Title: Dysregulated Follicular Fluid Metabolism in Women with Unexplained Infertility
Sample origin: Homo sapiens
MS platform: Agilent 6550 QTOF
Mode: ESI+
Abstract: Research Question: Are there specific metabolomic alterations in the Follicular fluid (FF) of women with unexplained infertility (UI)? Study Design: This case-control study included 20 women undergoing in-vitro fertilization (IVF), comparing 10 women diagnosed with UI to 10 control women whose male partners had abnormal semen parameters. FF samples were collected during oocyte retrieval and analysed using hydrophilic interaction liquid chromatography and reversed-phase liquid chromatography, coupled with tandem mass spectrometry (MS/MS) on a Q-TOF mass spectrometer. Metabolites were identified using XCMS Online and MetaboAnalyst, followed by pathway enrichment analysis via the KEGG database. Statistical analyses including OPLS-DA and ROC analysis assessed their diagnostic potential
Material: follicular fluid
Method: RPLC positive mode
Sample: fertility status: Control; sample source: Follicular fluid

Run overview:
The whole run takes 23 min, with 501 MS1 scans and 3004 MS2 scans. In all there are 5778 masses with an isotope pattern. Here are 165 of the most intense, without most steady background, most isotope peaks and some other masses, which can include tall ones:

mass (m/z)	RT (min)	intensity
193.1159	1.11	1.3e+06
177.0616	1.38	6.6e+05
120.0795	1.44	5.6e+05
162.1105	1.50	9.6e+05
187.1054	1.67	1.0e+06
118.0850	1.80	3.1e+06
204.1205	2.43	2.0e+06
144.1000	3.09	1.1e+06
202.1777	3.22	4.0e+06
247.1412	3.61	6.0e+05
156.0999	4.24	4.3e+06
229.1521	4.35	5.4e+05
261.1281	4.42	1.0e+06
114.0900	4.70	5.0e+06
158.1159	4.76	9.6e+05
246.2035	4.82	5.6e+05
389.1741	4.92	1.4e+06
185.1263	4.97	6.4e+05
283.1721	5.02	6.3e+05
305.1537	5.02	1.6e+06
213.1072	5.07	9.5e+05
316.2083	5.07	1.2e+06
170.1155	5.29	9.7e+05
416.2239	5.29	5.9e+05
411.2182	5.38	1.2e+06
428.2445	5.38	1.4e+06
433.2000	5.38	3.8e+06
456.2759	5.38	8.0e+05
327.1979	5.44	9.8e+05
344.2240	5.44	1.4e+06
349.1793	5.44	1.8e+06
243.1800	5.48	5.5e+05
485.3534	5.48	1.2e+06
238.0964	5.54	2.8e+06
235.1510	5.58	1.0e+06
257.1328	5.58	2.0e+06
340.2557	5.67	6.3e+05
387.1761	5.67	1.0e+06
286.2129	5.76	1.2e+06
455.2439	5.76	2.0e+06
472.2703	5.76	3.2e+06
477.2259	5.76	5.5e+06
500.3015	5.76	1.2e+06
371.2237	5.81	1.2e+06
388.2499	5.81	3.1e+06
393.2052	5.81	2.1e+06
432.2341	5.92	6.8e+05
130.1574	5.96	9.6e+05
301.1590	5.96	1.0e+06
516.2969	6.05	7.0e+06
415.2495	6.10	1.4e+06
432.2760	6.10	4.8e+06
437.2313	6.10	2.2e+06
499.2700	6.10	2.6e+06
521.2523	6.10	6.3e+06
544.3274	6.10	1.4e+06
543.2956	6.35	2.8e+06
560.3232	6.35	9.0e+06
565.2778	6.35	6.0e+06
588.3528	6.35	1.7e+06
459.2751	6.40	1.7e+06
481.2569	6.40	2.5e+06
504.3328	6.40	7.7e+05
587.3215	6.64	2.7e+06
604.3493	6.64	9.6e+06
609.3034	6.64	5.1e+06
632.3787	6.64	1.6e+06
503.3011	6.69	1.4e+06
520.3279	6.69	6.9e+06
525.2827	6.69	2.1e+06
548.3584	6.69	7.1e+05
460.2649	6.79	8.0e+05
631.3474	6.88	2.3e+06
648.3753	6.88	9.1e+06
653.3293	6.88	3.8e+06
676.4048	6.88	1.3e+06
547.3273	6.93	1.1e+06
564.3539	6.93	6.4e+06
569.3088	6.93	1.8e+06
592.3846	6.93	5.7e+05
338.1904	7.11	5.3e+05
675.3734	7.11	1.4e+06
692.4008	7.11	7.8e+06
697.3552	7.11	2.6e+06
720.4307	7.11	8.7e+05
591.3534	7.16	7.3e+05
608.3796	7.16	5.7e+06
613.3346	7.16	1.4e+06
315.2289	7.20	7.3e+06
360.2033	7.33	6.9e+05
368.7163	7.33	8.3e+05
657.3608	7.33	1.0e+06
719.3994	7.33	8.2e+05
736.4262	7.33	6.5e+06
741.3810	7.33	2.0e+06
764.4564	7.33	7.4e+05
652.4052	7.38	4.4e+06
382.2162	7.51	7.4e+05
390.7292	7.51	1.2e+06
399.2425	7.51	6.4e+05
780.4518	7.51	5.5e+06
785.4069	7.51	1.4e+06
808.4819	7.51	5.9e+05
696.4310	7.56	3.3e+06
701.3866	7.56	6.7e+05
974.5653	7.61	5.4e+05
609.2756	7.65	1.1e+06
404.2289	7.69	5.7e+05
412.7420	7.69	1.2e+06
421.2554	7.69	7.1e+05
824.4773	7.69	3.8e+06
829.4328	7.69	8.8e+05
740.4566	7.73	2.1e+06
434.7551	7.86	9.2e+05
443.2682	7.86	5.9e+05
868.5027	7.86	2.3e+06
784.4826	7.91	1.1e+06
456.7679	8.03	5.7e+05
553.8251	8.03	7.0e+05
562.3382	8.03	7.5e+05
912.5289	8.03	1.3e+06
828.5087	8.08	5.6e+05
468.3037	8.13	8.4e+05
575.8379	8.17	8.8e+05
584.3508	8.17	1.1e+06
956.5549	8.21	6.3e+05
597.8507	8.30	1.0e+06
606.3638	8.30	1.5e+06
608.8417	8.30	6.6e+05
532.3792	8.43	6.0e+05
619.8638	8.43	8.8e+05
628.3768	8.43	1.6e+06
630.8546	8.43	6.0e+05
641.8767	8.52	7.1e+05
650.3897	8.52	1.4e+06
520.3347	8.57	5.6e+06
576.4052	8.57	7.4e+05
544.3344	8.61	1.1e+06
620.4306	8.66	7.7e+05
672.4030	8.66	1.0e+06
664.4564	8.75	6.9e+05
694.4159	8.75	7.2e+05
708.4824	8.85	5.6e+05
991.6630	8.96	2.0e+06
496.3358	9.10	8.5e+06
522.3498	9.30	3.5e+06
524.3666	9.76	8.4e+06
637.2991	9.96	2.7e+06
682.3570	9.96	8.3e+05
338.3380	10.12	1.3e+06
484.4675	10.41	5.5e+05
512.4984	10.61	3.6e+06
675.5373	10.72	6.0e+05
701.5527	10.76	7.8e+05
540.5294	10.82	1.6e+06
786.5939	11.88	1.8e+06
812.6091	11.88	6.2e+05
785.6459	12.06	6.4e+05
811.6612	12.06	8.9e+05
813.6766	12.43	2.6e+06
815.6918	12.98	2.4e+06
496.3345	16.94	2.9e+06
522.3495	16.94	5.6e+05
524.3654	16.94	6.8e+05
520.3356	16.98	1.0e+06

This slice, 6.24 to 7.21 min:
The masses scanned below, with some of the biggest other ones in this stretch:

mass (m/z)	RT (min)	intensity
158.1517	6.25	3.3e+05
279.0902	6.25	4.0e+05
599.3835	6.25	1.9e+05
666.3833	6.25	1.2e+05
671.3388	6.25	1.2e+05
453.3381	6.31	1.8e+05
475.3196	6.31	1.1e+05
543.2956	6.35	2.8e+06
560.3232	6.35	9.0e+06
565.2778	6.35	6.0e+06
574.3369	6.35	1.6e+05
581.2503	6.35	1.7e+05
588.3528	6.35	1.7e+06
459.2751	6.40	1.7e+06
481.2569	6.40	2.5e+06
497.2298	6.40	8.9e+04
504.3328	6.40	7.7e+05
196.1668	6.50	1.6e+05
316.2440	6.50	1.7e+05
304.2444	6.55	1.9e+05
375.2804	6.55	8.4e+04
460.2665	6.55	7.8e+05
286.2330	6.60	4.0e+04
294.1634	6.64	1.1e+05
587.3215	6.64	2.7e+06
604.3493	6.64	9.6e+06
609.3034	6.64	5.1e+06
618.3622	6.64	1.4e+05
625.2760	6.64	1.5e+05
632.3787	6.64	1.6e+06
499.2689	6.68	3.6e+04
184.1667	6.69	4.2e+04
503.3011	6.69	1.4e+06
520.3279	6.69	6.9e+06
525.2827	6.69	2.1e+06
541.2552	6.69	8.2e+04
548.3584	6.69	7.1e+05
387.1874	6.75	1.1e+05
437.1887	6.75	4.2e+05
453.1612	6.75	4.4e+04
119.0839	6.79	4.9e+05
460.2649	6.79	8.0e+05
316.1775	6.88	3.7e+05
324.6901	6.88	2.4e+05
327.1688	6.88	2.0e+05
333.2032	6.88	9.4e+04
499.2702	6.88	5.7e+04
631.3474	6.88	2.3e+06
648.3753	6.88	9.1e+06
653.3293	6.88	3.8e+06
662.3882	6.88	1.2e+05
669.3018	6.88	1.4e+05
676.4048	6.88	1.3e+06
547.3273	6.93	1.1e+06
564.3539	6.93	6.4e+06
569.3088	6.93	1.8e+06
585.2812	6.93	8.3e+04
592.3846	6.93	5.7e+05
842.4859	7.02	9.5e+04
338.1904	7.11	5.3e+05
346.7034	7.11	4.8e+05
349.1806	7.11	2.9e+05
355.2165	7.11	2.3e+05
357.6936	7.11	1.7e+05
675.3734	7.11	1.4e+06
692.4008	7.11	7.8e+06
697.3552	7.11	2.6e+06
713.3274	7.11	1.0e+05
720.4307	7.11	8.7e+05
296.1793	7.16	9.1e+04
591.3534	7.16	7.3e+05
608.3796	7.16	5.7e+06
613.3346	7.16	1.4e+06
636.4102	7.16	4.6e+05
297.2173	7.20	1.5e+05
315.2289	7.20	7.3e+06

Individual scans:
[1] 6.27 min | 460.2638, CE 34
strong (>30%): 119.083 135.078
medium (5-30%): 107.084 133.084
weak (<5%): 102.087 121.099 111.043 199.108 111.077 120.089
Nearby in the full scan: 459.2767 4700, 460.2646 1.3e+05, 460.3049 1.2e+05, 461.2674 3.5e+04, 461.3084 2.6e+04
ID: Ion formula probably C26H38NO6+. A better scan would help confirm this. Much of the strong signal is not assigned to this ion.

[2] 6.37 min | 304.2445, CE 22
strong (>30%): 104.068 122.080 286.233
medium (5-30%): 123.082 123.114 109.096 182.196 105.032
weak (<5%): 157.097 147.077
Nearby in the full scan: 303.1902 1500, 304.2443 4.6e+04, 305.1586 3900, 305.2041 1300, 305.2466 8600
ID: Mass differences fit H2O to 286.233.

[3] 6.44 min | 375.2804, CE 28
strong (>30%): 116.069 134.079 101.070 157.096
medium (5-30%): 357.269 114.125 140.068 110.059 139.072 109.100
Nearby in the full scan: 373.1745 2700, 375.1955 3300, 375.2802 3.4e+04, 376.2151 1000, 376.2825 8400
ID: Mass differences fit H2O to 357.269. Small ions: 116.069 C5H10NO2+, 109.100 C8H13+, 101.070 C4H9N2O+.

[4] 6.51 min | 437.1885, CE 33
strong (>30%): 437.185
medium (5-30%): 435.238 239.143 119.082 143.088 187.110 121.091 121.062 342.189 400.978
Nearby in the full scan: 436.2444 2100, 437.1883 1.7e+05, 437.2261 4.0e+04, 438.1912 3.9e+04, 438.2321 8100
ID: No annotation.

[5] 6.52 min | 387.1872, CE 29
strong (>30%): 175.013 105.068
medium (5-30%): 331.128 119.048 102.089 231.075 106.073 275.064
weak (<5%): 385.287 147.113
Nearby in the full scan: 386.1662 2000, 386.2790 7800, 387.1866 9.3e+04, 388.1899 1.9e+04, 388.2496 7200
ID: Ion formula probably C21H27N2O5+. A better scan would help confirm this. Estimated probability 0.73.
Peaks: 331.128: C17H19N2O5+ loss of C4H8; 275.064: C13H11N2O5+; 231.075: C12H11N2O3+; 119.048: C8H7O+; 105.068: C8H9+
Ranked candidates for C21H26N2O5 [M+H]+: COc1cc(C(=O)N(CCCC(=O)O)C(=O)C(C)C(C)C)c2ccccc2n1 0.12; other 0.88

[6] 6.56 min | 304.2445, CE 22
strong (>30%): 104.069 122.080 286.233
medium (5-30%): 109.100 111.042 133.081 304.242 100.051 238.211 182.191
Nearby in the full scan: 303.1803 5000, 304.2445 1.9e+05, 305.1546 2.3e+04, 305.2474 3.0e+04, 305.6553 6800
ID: Mass differences fit H2O to 286.233.

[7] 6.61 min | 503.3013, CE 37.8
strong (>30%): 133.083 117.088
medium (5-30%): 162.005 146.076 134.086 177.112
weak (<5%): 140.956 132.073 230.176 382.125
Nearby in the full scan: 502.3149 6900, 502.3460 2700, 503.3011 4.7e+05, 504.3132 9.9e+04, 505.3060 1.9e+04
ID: Ion formula probably C22H47O12+. A better scan would help confirm this. Much of the strong signal is not assigned to this ion.

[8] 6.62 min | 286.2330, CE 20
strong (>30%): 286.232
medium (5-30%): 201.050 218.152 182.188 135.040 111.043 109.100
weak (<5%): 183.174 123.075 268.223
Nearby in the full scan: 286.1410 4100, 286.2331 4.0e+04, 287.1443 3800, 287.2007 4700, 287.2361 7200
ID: Mass differences fit H2O to 268.223.

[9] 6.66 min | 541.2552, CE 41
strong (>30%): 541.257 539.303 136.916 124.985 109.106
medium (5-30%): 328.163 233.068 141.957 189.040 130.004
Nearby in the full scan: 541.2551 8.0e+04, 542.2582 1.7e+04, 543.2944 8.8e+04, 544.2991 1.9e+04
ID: Appears at about the same time as scan 7, and together they fit one molecule, C22H46O12, as [M+H]+ there and [M+K]+ here. So this ion is probably C22H46KO12+.

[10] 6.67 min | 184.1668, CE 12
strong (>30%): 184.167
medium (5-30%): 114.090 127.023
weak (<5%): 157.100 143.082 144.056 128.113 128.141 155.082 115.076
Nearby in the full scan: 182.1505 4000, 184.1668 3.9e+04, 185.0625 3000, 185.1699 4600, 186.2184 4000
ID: Unassigned.

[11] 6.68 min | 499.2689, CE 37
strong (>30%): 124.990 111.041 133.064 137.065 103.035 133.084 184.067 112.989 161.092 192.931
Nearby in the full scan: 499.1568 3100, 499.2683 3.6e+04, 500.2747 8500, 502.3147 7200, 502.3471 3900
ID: No confident match or formula.

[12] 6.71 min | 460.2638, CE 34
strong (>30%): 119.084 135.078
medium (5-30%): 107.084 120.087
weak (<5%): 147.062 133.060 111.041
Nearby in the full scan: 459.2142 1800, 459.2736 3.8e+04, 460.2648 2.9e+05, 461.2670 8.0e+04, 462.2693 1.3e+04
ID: Ion formula probably C26H38NO6+. A better scan would help confirm this. Estimated probability 0.70.
Peaks: 119.084: C9H11+; 107.084: C8H11+

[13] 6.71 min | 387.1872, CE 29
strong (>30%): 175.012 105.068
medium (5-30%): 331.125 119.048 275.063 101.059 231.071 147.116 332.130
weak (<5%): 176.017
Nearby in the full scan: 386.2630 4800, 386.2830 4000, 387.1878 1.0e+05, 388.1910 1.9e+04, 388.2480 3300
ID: Mass differences fit C4H8 to 331.125. Small ions: 147.116 C11H15+, 105.068 C8H9+.

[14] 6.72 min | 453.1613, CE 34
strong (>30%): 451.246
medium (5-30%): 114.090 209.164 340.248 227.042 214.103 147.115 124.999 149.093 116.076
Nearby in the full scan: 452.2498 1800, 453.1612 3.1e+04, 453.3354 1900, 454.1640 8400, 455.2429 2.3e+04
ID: Small ions: 147.115 C11H15+.

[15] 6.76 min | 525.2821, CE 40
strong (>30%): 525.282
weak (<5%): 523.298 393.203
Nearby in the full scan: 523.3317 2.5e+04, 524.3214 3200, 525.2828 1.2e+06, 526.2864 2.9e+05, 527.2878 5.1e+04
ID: Appears at about the same time as scan 7, and the two masses fit one molecule, C22H46O12, as [M+H]+ there and [M+Na]+ here. That would make the ion C22H46NaO12+.

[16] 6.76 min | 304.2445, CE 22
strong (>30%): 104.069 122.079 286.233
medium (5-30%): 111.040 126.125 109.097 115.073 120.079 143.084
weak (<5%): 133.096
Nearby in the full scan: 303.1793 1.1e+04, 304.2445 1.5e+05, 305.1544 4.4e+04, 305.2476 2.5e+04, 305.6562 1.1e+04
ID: Mass differences fit H2O to 286.233. Small ions: 122.079 C4H12NO3+, 104.069 C4H10NO2+.

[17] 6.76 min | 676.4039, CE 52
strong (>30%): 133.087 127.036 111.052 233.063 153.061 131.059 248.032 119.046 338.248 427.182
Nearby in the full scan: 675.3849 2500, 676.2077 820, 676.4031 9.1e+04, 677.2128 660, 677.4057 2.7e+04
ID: Small ions: 131.059 C8H7N2+.

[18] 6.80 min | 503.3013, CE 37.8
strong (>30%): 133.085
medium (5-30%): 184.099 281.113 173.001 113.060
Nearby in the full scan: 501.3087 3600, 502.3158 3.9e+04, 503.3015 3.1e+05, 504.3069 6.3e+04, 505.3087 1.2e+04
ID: C22H46O12, seen as [M+H]+; assigned to undecaethylene glycol, OCCOCCOCCOCCOCCOCCOCCOCCOCCOCCOCCO. Estimated probability 0.91.
Peaks: 133.085: C6H13O3+ (*CCOCCOCCO)
Ranked candidates for C22H46O12 [M+H]+: undecaethylene glycol, OCCOCCOCCOCCOCCOCCOCCOCCOCCOCCOCCO 0.91; other 0.09

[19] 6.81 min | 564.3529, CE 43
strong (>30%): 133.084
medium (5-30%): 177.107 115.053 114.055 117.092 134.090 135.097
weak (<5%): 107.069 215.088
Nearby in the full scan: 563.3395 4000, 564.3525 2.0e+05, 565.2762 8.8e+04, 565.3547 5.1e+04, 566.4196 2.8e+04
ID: Ion formula probably C24H54NO13+. This spectrum alone may not be enough to confirm it. Much of the strong signal is not assigned to this ion.

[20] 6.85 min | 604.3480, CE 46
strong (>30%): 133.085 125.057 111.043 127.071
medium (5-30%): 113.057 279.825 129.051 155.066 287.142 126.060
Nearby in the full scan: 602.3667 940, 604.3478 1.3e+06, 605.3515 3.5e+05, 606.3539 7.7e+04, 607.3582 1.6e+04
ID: Small ions: 133.085 C6H13O3+, 111.043 C6H7O2+. Possible markers: 133.085 (polyethylene glycol unit).

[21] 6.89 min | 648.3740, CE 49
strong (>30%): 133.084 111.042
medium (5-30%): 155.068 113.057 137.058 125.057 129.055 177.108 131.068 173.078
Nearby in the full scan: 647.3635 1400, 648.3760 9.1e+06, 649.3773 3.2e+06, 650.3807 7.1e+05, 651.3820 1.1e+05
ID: Ion formula probably C28H58NO15+. This spectrum alone may not be enough to confirm it. Estimated probability 0.60.
Peaks: 137.058: C8H9O2+; 133.084: C6H13O3+; 111.042: C6H7O2+

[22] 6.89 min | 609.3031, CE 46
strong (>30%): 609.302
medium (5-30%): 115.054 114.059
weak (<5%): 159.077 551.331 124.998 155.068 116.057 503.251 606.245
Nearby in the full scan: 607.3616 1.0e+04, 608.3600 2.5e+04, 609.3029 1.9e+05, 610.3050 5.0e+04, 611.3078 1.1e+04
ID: Small ions: 115.054 C9H7+.

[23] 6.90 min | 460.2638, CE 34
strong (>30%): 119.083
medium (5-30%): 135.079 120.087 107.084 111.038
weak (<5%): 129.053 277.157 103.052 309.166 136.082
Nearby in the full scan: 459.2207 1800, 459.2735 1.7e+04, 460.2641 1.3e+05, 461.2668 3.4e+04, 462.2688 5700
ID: Ion formula probably C26H38NO6+. A better scan would help confirm this. Much of the strong signal is not assigned to this ion.

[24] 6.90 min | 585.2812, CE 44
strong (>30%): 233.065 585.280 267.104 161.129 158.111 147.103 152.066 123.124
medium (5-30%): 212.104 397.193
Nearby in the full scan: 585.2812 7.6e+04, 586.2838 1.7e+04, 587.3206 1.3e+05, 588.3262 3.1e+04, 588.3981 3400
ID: Comes out with scan 19, and the two masses fit one molecule, C24H50O13, as [M+NH4]+ there and [M+K]+ here. So this ion is probably C24H50KO13+.

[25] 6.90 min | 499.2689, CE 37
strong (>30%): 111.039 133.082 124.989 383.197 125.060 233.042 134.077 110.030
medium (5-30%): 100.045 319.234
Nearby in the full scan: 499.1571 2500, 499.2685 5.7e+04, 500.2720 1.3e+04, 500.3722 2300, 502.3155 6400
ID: Unassigned.

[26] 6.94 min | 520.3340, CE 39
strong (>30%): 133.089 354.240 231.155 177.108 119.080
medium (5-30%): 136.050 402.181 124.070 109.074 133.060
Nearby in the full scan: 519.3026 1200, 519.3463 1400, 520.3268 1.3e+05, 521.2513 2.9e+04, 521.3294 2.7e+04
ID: Small ions: 119.080 C4H11N2O2+, 109.074 C6H9N2+.

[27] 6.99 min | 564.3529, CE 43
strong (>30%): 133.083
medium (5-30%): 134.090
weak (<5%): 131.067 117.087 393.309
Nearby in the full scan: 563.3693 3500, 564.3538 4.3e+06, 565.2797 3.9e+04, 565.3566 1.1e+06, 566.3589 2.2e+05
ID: Ion formula probably C24H54NO13+. A better scan would help confirm this. Much of the strong signal is not assigned to this ion.

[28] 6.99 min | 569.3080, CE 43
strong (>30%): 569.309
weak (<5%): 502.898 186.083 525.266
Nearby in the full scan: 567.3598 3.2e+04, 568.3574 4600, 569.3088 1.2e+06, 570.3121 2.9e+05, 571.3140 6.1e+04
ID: Elutes with scan 19, and the two masses fit one molecule, C24H50O13, as [M+NH4]+ there and [M+Na]+ here. The ion is then C24H50NaO13+.

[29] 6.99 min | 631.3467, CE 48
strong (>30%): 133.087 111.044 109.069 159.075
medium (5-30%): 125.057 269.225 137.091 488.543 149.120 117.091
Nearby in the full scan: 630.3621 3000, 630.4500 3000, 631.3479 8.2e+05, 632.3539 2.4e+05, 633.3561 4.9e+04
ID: Small ions: 111.044 C6H7O2+.

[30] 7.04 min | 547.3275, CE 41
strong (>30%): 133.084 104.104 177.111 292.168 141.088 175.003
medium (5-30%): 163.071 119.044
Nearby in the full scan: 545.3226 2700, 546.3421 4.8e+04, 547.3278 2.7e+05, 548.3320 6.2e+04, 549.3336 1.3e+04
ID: Ion formula probably C24H51O13+. Another ion of the same compound would help confirm this. Much of the strong signal is not assigned to this ion.

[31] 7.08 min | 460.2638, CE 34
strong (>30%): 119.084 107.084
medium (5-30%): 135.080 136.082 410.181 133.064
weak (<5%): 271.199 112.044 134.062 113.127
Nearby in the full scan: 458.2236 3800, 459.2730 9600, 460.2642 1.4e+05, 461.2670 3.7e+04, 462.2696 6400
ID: Ion formula C26H38NO6+; adduct and structure open. A better scan would help confirm this. Estimated probability 0.93.
Peaks: 135.080: C9H11O+; 133.064: C9H9O+; 119.084: C9H11+; 107.084: C8H11+

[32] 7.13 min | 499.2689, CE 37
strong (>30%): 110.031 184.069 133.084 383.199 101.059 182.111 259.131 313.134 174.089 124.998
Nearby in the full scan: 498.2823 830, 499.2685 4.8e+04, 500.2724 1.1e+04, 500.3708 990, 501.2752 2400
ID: Not annotated.

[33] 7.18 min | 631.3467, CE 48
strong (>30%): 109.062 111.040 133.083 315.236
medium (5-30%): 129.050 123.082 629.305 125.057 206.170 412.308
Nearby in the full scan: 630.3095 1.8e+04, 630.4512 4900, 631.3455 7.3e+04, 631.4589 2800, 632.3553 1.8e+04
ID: Not annotated.

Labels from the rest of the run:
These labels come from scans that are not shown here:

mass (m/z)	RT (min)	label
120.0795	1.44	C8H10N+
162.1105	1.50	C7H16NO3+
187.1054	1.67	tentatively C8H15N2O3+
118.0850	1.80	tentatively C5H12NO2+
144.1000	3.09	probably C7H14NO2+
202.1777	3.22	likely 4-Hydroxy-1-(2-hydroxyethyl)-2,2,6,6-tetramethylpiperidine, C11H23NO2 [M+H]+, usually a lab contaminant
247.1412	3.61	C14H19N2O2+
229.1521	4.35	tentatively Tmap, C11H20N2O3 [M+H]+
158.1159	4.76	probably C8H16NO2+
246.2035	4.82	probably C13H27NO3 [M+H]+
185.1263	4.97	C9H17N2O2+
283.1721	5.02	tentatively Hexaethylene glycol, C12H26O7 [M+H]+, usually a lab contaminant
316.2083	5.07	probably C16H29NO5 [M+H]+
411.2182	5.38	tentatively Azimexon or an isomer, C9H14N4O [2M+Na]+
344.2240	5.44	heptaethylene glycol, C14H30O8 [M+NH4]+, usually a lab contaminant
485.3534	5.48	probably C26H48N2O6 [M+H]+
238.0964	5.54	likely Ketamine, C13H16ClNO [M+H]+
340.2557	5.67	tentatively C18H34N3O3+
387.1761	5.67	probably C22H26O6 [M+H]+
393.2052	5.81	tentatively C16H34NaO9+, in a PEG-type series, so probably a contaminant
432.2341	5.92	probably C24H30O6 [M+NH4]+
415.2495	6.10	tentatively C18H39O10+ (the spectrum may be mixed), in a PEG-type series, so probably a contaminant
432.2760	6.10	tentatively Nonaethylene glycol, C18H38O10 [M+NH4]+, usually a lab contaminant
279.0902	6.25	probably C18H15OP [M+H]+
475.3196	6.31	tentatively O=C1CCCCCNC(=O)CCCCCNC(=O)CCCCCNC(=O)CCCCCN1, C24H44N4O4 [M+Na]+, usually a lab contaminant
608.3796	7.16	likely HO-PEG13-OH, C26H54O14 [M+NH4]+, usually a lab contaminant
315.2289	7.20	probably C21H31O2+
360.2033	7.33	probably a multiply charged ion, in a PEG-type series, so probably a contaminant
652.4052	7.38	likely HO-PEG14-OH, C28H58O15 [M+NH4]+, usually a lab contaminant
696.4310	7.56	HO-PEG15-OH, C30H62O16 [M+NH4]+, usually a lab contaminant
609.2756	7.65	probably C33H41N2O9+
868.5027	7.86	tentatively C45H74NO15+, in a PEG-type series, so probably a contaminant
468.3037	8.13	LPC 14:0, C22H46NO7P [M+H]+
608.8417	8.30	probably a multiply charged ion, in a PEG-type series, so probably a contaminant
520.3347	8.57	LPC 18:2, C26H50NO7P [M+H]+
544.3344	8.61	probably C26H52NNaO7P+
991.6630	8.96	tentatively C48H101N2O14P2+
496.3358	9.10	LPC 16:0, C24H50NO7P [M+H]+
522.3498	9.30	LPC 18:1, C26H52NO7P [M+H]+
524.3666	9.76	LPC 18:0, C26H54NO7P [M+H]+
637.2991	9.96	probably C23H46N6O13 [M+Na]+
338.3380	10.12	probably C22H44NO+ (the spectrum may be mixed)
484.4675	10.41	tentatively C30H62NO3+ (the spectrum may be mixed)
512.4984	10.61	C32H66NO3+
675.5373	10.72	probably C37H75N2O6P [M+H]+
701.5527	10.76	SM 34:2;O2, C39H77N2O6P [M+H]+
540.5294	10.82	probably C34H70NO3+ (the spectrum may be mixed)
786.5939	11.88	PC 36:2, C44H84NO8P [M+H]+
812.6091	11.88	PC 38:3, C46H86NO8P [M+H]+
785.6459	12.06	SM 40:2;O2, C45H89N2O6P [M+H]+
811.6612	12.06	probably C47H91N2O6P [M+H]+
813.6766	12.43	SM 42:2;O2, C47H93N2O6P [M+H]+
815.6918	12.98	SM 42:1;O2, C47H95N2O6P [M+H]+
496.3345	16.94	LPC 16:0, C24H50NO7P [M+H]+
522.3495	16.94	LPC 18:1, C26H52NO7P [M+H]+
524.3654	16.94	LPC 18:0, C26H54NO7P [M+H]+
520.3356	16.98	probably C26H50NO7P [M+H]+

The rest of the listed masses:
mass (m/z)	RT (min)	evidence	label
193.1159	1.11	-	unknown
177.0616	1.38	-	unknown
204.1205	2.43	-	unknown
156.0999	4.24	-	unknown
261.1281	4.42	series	probably a PEG-type polymer or detergent, one of a series 44.026 Da apart in neutral mass
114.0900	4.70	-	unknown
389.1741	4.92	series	probably a PEG-type polymer or detergent, one of a series 44.026 Da apart in neutral mass
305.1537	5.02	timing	probably [M+Na]+ of the molecule that gives 283.1721 (tentatively Hexaethylene glycol), usually a lab contaminant
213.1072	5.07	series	probably a PEG-type polymer or detergent, one of a series 44.026 Da apart in neutral mass
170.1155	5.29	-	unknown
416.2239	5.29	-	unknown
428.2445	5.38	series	probably a PEG-type polymer or detergent, one of a series 44.026 Da apart in neutral mass
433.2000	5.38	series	probably a PEG-type polymer or detergent, one of a series 44.026 Da apart in neutral mass
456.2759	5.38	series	probably a PEG-type polymer or detergent, one of a series 44.026 Da apart in neutral mass
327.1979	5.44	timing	probably [M+H]+ of the molecule that gives 344.2240 (heptaethylene glycol), usually a lab contaminant
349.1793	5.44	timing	probably [M+Na]+ of the molecule that gives 344.2240 (heptaethylene glycol), usually a lab contaminant
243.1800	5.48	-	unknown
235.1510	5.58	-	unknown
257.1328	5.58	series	probably a PEG-type polymer or detergent, one of a series 44.026 Da apart in neutral mass
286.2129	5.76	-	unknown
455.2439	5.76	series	probably a PEG-type polymer or detergent, one of a series 44.026 Da apart in neutral mass
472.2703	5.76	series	probably a PEG-type polymer or detergent, one of a series 44.026 Da apart in neutral mass
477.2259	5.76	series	probably a PEG-type polymer or detergent, one of a series 44.026 Da apart in neutral mass
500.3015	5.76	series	probably a PEG-type polymer or detergent, one of a series 44.026 Da apart in neutral mass
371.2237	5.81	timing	probably [M+H]+ of the molecule that gives 393.2052 (tentatively C16H34O9), in a PEG-type series, so probably a contaminant
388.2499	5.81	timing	probably [M+NH4]+ of the molecule that gives 393.2052 (tentatively C16H34O9), in a PEG-type series, so probably a contaminant
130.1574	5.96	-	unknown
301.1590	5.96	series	probably a PEG-type polymer or detergent, one of a series 44.026 Da apart in neutral mass
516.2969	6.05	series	probably a PEG-type polymer or detergent, one of a series 44.026 Da apart in neutral mass
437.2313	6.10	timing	probably [M+Na]+ of the molecule that gives 432.2760 (tentatively Nonaethylene glycol), usually a lab contaminant
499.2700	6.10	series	probably a PEG-type polymer or detergent, one of a series 44.026 Da apart in neutral mass
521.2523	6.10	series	probably a PEG-type polymer or detergent, one of a series 44.026 Da apart in neutral mass
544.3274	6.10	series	probably a PEG-type polymer or detergent, one of a series 44.026 Da apart in neutral mass
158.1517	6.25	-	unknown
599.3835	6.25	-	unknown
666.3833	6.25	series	probably a PEG-type polymer or detergent, one of a series 44.026 Da apart in neutral mass
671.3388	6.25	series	probably a PEG-type polymer or detergent, one of a series 44.026 Da apart in neutral mass
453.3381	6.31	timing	probably [M+H]+ of the molecule that gives 475.3196 (tentatively O=C1CCCCCNC(=O)CCCCCNC(=O)CCCCCNC(=O)CCCCCN1), usually a lab contaminant
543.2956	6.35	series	probably a PEG-type polymer or detergent, one of a series 44.026 Da apart in neutral mass
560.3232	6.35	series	probably a PEG-type polymer or detergent, one of a series 44.026 Da apart in neutral mass
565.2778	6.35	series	probably a PEG-type polymer or detergent, one of a series 44.026 Da apart in neutral mass
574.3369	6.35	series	probably a PEG-type polymer or detergent, one of a series 44.026 Da apart in neutral mass
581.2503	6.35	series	probably a PEG-type polymer or detergent, one of a series 44.026 Da apart in neutral mass
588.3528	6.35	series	probably a PEG-type polymer or detergent, one of a series 44.026 Da apart in neutral mass
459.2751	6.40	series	probably a PEG-type polymer or detergent, one of a series 44.026 Da apart in neutral mass
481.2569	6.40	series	probably a PEG-type polymer or detergent, one of a series 44.026 Da apart in neutral mass
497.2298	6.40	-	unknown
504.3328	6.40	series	probably a PEG-type polymer or detergent, one of a series 44.026 Da apart in neutral mass
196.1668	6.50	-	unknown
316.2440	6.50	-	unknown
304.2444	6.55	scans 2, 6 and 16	unknown
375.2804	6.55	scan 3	unknown
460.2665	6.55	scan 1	tentatively C26H38NO6+ (the spectrum may be mixed)
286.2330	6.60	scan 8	unknown
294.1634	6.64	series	probably a PEG-type polymer or detergent, one of a series 44.026 Da apart in neutral mass
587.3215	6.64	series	probably a PEG-type polymer or detergent, one of a series 44.026 Da apart in neutral mass
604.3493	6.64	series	probably a PEG-type polymer or detergent, one of a series 44.026 Da apart in neutral mass
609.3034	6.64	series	probably a PEG-type polymer or detergent, one of a series 44.026 Da apart in neutral mass
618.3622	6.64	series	probably a PEG-type polymer or detergent, one of a series 44.026 Da apart in neutral mass
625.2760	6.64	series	probably a PEG-type polymer or detergent, one of a series 44.026 Da apart in neutral mass
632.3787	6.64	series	probably a PEG-type polymer or detergent, one of a series 44.026 Da apart in neutral mass
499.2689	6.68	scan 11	unknown
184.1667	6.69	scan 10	unknown
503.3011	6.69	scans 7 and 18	undecaethylene glycol, C22H46O12 [M+H]+, usually a lab contaminant
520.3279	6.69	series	probably a PEG-type polymer or detergent, one of a series 44.026 Da apart in neutral mass
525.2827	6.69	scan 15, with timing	probably [M+Na]+ of the molecule that gives 503.3011 (undecaethylene glycol), usually a lab contaminant
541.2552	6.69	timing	probably [M+K]+ of the molecule that gives 503.3011 (undecaethylene glycol), usually a lab contaminant
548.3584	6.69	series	probably a PEG-type polymer or detergent, one of a series 44.026 Da apart in neutral mass
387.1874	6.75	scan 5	tentatively C21H27N2O5+
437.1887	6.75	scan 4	unknown
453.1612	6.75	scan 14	unknown
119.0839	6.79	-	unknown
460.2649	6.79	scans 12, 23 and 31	tentatively C26H38NO6+
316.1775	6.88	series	probably a PEG-type polymer or detergent, one of a series 44.026 Da apart in neutral mass
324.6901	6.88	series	probably a PEG-type polymer or detergent, one of a series 44.026 Da apart in neutral mass
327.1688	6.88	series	probably a PEG-type polymer or detergent, one of a series 44.026 Da apart in neutral mass
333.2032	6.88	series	probably a PEG-type polymer or detergent, one of a series 44.026 Da apart in neutral mass
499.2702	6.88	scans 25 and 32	unknown
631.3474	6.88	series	probably a PEG-type polymer or detergent, one of a series 44.026 Da apart in neutral mass
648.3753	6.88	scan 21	tentatively C28H58NO15+, in a PEG-type series, so probably a contaminant
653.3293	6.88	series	probably a PEG-type polymer or detergent, one of a series 44.026 Da apart in neutral mass
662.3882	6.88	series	probably a PEG-type polymer or detergent, one of a series 44.026 Da apart in neutral mass
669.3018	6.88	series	probably a PEG-type polymer or detergent, one of a series 44.026 Da apart in neutral mass
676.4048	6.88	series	probably a PEG-type polymer or detergent, one of a series 44.026 Da apart in neutral mass
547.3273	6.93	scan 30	tentatively C24H51O13+ (the spectrum may be mixed), in a PEG-type series, so probably a contaminant
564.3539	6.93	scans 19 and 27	tentatively C24H54NO13+ (the spectrum may be mixed), which with 569.3088 and 585.2812 fits [M+NH4]+ of C24H50O13, in a PEG-type series, so probably a contaminant
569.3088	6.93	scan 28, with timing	probably [M+Na]+ of the molecule that gives 564.3539 (tentatively C24H50O13), in a PEG-type series, so probably a contaminant
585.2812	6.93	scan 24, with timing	probably [M+K]+ of the molecule that gives 564.3539 (tentatively C24H50O13), in a PEG-type series, so probably a contaminant
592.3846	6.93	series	probably a PEG-type polymer or detergent, one of a series 44.026 Da apart in neutral mass
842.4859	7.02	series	probably a PEG-type polymer or detergent, one of a series 44.026 Da apart in neutral mass
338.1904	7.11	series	probably a PEG-type polymer or detergent, one of a series 44.026 Da apart in neutral mass
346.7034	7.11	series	probably a PEG-type polymer or detergent, one of a series 44.026 Da apart in neutral mass
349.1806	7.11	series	probably a PEG-type polymer or detergent, one of a series 44.026 Da apart in neutral mass
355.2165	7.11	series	probably a PEG-type polymer or detergent, one of a series 44.026 Da apart in neutral mass
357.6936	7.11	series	probably a PEG-type polymer or detergent, one of a series 44.026 Da apart in neutral mass
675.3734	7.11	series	probably a PEG-type polymer or detergent, one of a series 44.026 Da apart in neutral mass
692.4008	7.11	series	probably a PEG-type polymer or detergent, one of a series 44.026 Da apart in neutral mass
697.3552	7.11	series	probably a PEG-type polymer or detergent, one of a series 44.026 Da apart in neutral mass
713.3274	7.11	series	probably a PEG-type polymer or detergent, one of a series 44.026 Da apart in neutral mass
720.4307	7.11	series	probably a PEG-type polymer or detergent, one of a series 44.026 Da apart in neutral mass
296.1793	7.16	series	probably a PEG-type polymer or detergent, one of a series 44.026 Da apart in neutral mass
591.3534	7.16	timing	probably [M+H]+ of the molecule that gives 608.3796 (likely HO-PEG13-OH), usually a lab contaminant
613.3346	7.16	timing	probably [M+Na]+ of the molecule that gives 608.3796 (likely HO-PEG13-OH), usually a lab contaminant
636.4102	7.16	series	probably a PEG-type polymer or detergent, one of a series 44.026 Da apart in neutral mass
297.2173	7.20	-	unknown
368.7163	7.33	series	probably a PEG-type polymer or detergent, one of a series 44.026 Da apart in neutral mass
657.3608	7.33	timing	probably [M+Na]+ of the molecule that gives 652.4052 (likely HO-PEG14-OH), usually a lab contaminant
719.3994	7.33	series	probably a PEG-type polymer or detergent, one of a series 44.026 Da apart in neutral mass
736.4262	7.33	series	probably a PEG-type polymer or detergent, one of a series 44.026 Da apart in neutral mass
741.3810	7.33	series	probably a PEG-type polymer or detergent, one of a series 44.026 Da apart in neutral mass
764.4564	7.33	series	probably a PEG-type polymer or detergent, one of a series 44.026 Da apart in neutral mass
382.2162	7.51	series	probably a PEG-type polymer or detergent, one of a series 44.026 Da apart in neutral mass
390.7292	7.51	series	probably a PEG-type polymer or detergent, one of a series 44.026 Da apart in neutral mass
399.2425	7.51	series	probably a PEG-type polymer or detergent, one of a series 44.026 Da apart in neutral mass
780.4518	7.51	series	probably a PEG-type polymer or detergent, one of a series 44.026 Da apart in neutral mass
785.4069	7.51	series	probably a PEG-type polymer or detergent, one of a series 44.026 Da apart in neutral mass
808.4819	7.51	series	probably a PEG-type polymer or detergent, one of a series 44.026 Da apart in neutral mass
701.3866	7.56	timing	probably [M+Na]+ of the molecule that gives 696.4310 (HO-PEG15-OH), usually a lab contaminant
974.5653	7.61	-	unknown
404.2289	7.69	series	probably a PEG-type polymer or detergent, one of a series 44.026 Da apart in neutral mass
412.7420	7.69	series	probably a PEG-type polymer or detergent, one of a series 44.026 Da apart in neutral mass
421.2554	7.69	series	probably a PEG-type polymer or detergent, one of a series 44.026 Da apart in neutral mass
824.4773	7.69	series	probably a PEG-type polymer or detergent, one of a series 44.026 Da apart in neutral mass
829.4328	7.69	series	probably a PEG-type polymer or detergent, one of a series 44.026 Da apart in neutral mass
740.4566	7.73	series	probably a PEG-type polymer or detergent, one of a series 44.026 Da apart in neutral mass
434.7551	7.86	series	probably a PEG-type polymer or detergent, one of a series 44.026 Da apart in neutral mass
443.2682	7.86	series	probably a PEG-type polymer or detergent, one of a series 44.026 Da apart in neutral mass
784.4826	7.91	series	probably a PEG-type polymer or detergent, one of a series 44.026 Da apart in neutral mass
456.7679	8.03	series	probably a PEG-type polymer or detergent, one of a series 44.026 Da apart in neutral mass
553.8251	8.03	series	probably a PEG-type polymer or detergent, one of a series 44.026 Da apart in neutral mass
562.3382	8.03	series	probably a PEG-type polymer or detergent, one of a series 44.026 Da apart in neutral mass
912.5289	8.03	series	probably a PEG-type polymer or detergent, one of a series 44.026 Da apart in neutral mass
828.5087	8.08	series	probably a PEG-type polymer or detergent, one of a series 44.026 Da apart in neutral mass
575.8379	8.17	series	probably a PEG-type polymer or detergent, one of a series 44.026 Da apart in neutral mass
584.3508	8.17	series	probably a PEG-type polymer or detergent, one of a series 44.026 Da apart in neutral mass
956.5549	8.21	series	probably a PEG-type polymer or detergent, one of a series 44.026 Da apart in neutral mass
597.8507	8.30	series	probably a PEG-type polymer or detergent, one of a series 44.026 Da apart in neutral mass
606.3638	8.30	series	probably a PEG-type polymer or detergent, one of a series 44.026 Da apart in neutral mass
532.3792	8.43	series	probably a PEG-type polymer or detergent, one of a series 44.026 Da apart in neutral mass
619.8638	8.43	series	probably a PEG-type polymer or detergent, one of a series 44.026 Da apart in neutral mass
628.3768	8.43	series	probably a PEG-type polymer or detergent, one of a series 44.026 Da apart in neutral mass
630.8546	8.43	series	probably a PEG-type polymer or detergent, one of a series 44.026 Da apart in neutral mass
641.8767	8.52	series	probably a PEG-type polymer or detergent, one of a series 44.026 Da apart in neutral mass
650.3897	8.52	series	probably a PEG-type polymer or detergent, one of a series 44.026 Da apart in neutral mass
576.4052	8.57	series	probably a PEG-type polymer or detergent, one of a series 44.026 Da apart in neutral mass
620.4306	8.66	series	probably a PEG-type polymer or detergent, one of a series 44.026 Da apart in neutral mass
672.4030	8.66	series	probably a PEG-type polymer or detergent, one of a series 44.026 Da apart in neutral mass
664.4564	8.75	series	probably a PEG-type polymer or detergent, one of a series 44.026 Da apart in neutral mass
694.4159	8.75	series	probably a PEG-type polymer or detergent, one of a series 44.026 Da apart in neutral mass
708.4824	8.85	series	probably a PEG-type polymer or detergent, one of a series 44.026 Da apart in neutral mass
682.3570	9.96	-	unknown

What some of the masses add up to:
- At 5.02 min, 2 masses probably come from one molecule, tentatively Hexaethylene glycol (C12H26O7), usually a lab contaminant: 283.1721 [M+H]+ and 305.1537 [M+Na]+.
- At 5.44 min, 3 masses probably come from one molecule, heptaethylene glycol (C14H30O8), usually a lab contaminant: 344.2240 [M+NH4]+, 327.1979 [M+H]+ and 349.1793 [M+Na]+.
- At 5.81 min, 3 masses probably come from one molecule, C16H34O9, in a PEG-type series, so probably a contaminant: 393.2052 [M+Na]+, 371.2237 [M+H]+ and 388.2499 [M+NH4]+.
- At 6.10 min, 2 masses probably come from one molecule, tentatively Nonaethylene glycol (C18H38O10), usually a lab contaminant: 432.2760 [M+NH4]+ and 437.2313 [M+Na]+.
- At 6.31 min, 2 masses probably come from one molecule, tentatively O=C1CCCCCNC(=O)CCCCCNC(=O)CCCCCNC(=O)CCCCCN1 (C24H44N4O4), usually a lab contaminant: 475.3196 [M+Na]+ and 453.3381 [M+H]+.
- At 6.69 min, 3 masses probably come from one molecule, undecaethylene glycol (C22H46O12), usually a lab contaminant: 503.3011 [M+H]+, 525.2827 [M+Na]+ and 541.2552 [M+K]+.
- At 6.93 min, 3 masses probably come from one molecule, C24H50O13, in a PEG-type series, so probably a contaminant: 564.3539 [M+NH4]+, 569.3088 [M+Na]+ and 585.2812 [M+K]+.
- At 7.16 min, 3 masses probably come from one molecule, likely HO-PEG13-OH (C26H54O14), usually a lab contaminant: 608.3796 [M+NH4]+, 591.3534 [M+H]+ and 613.3346 [M+Na]+.
- At 7.38 min, 2 masses probably come from one molecule, likely HO-PEG14-OH (C28H58O15), usually a lab contaminant: 652.4052 [M+NH4]+ and 657.3608 [M+Na]+.
- At 7.56 min, 2 masses probably come from one molecule, HO-PEG15-OH (C30H62O16), usually a lab contaminant: 696.4310 [M+NH4]+ and 701.3866 [M+Na]+.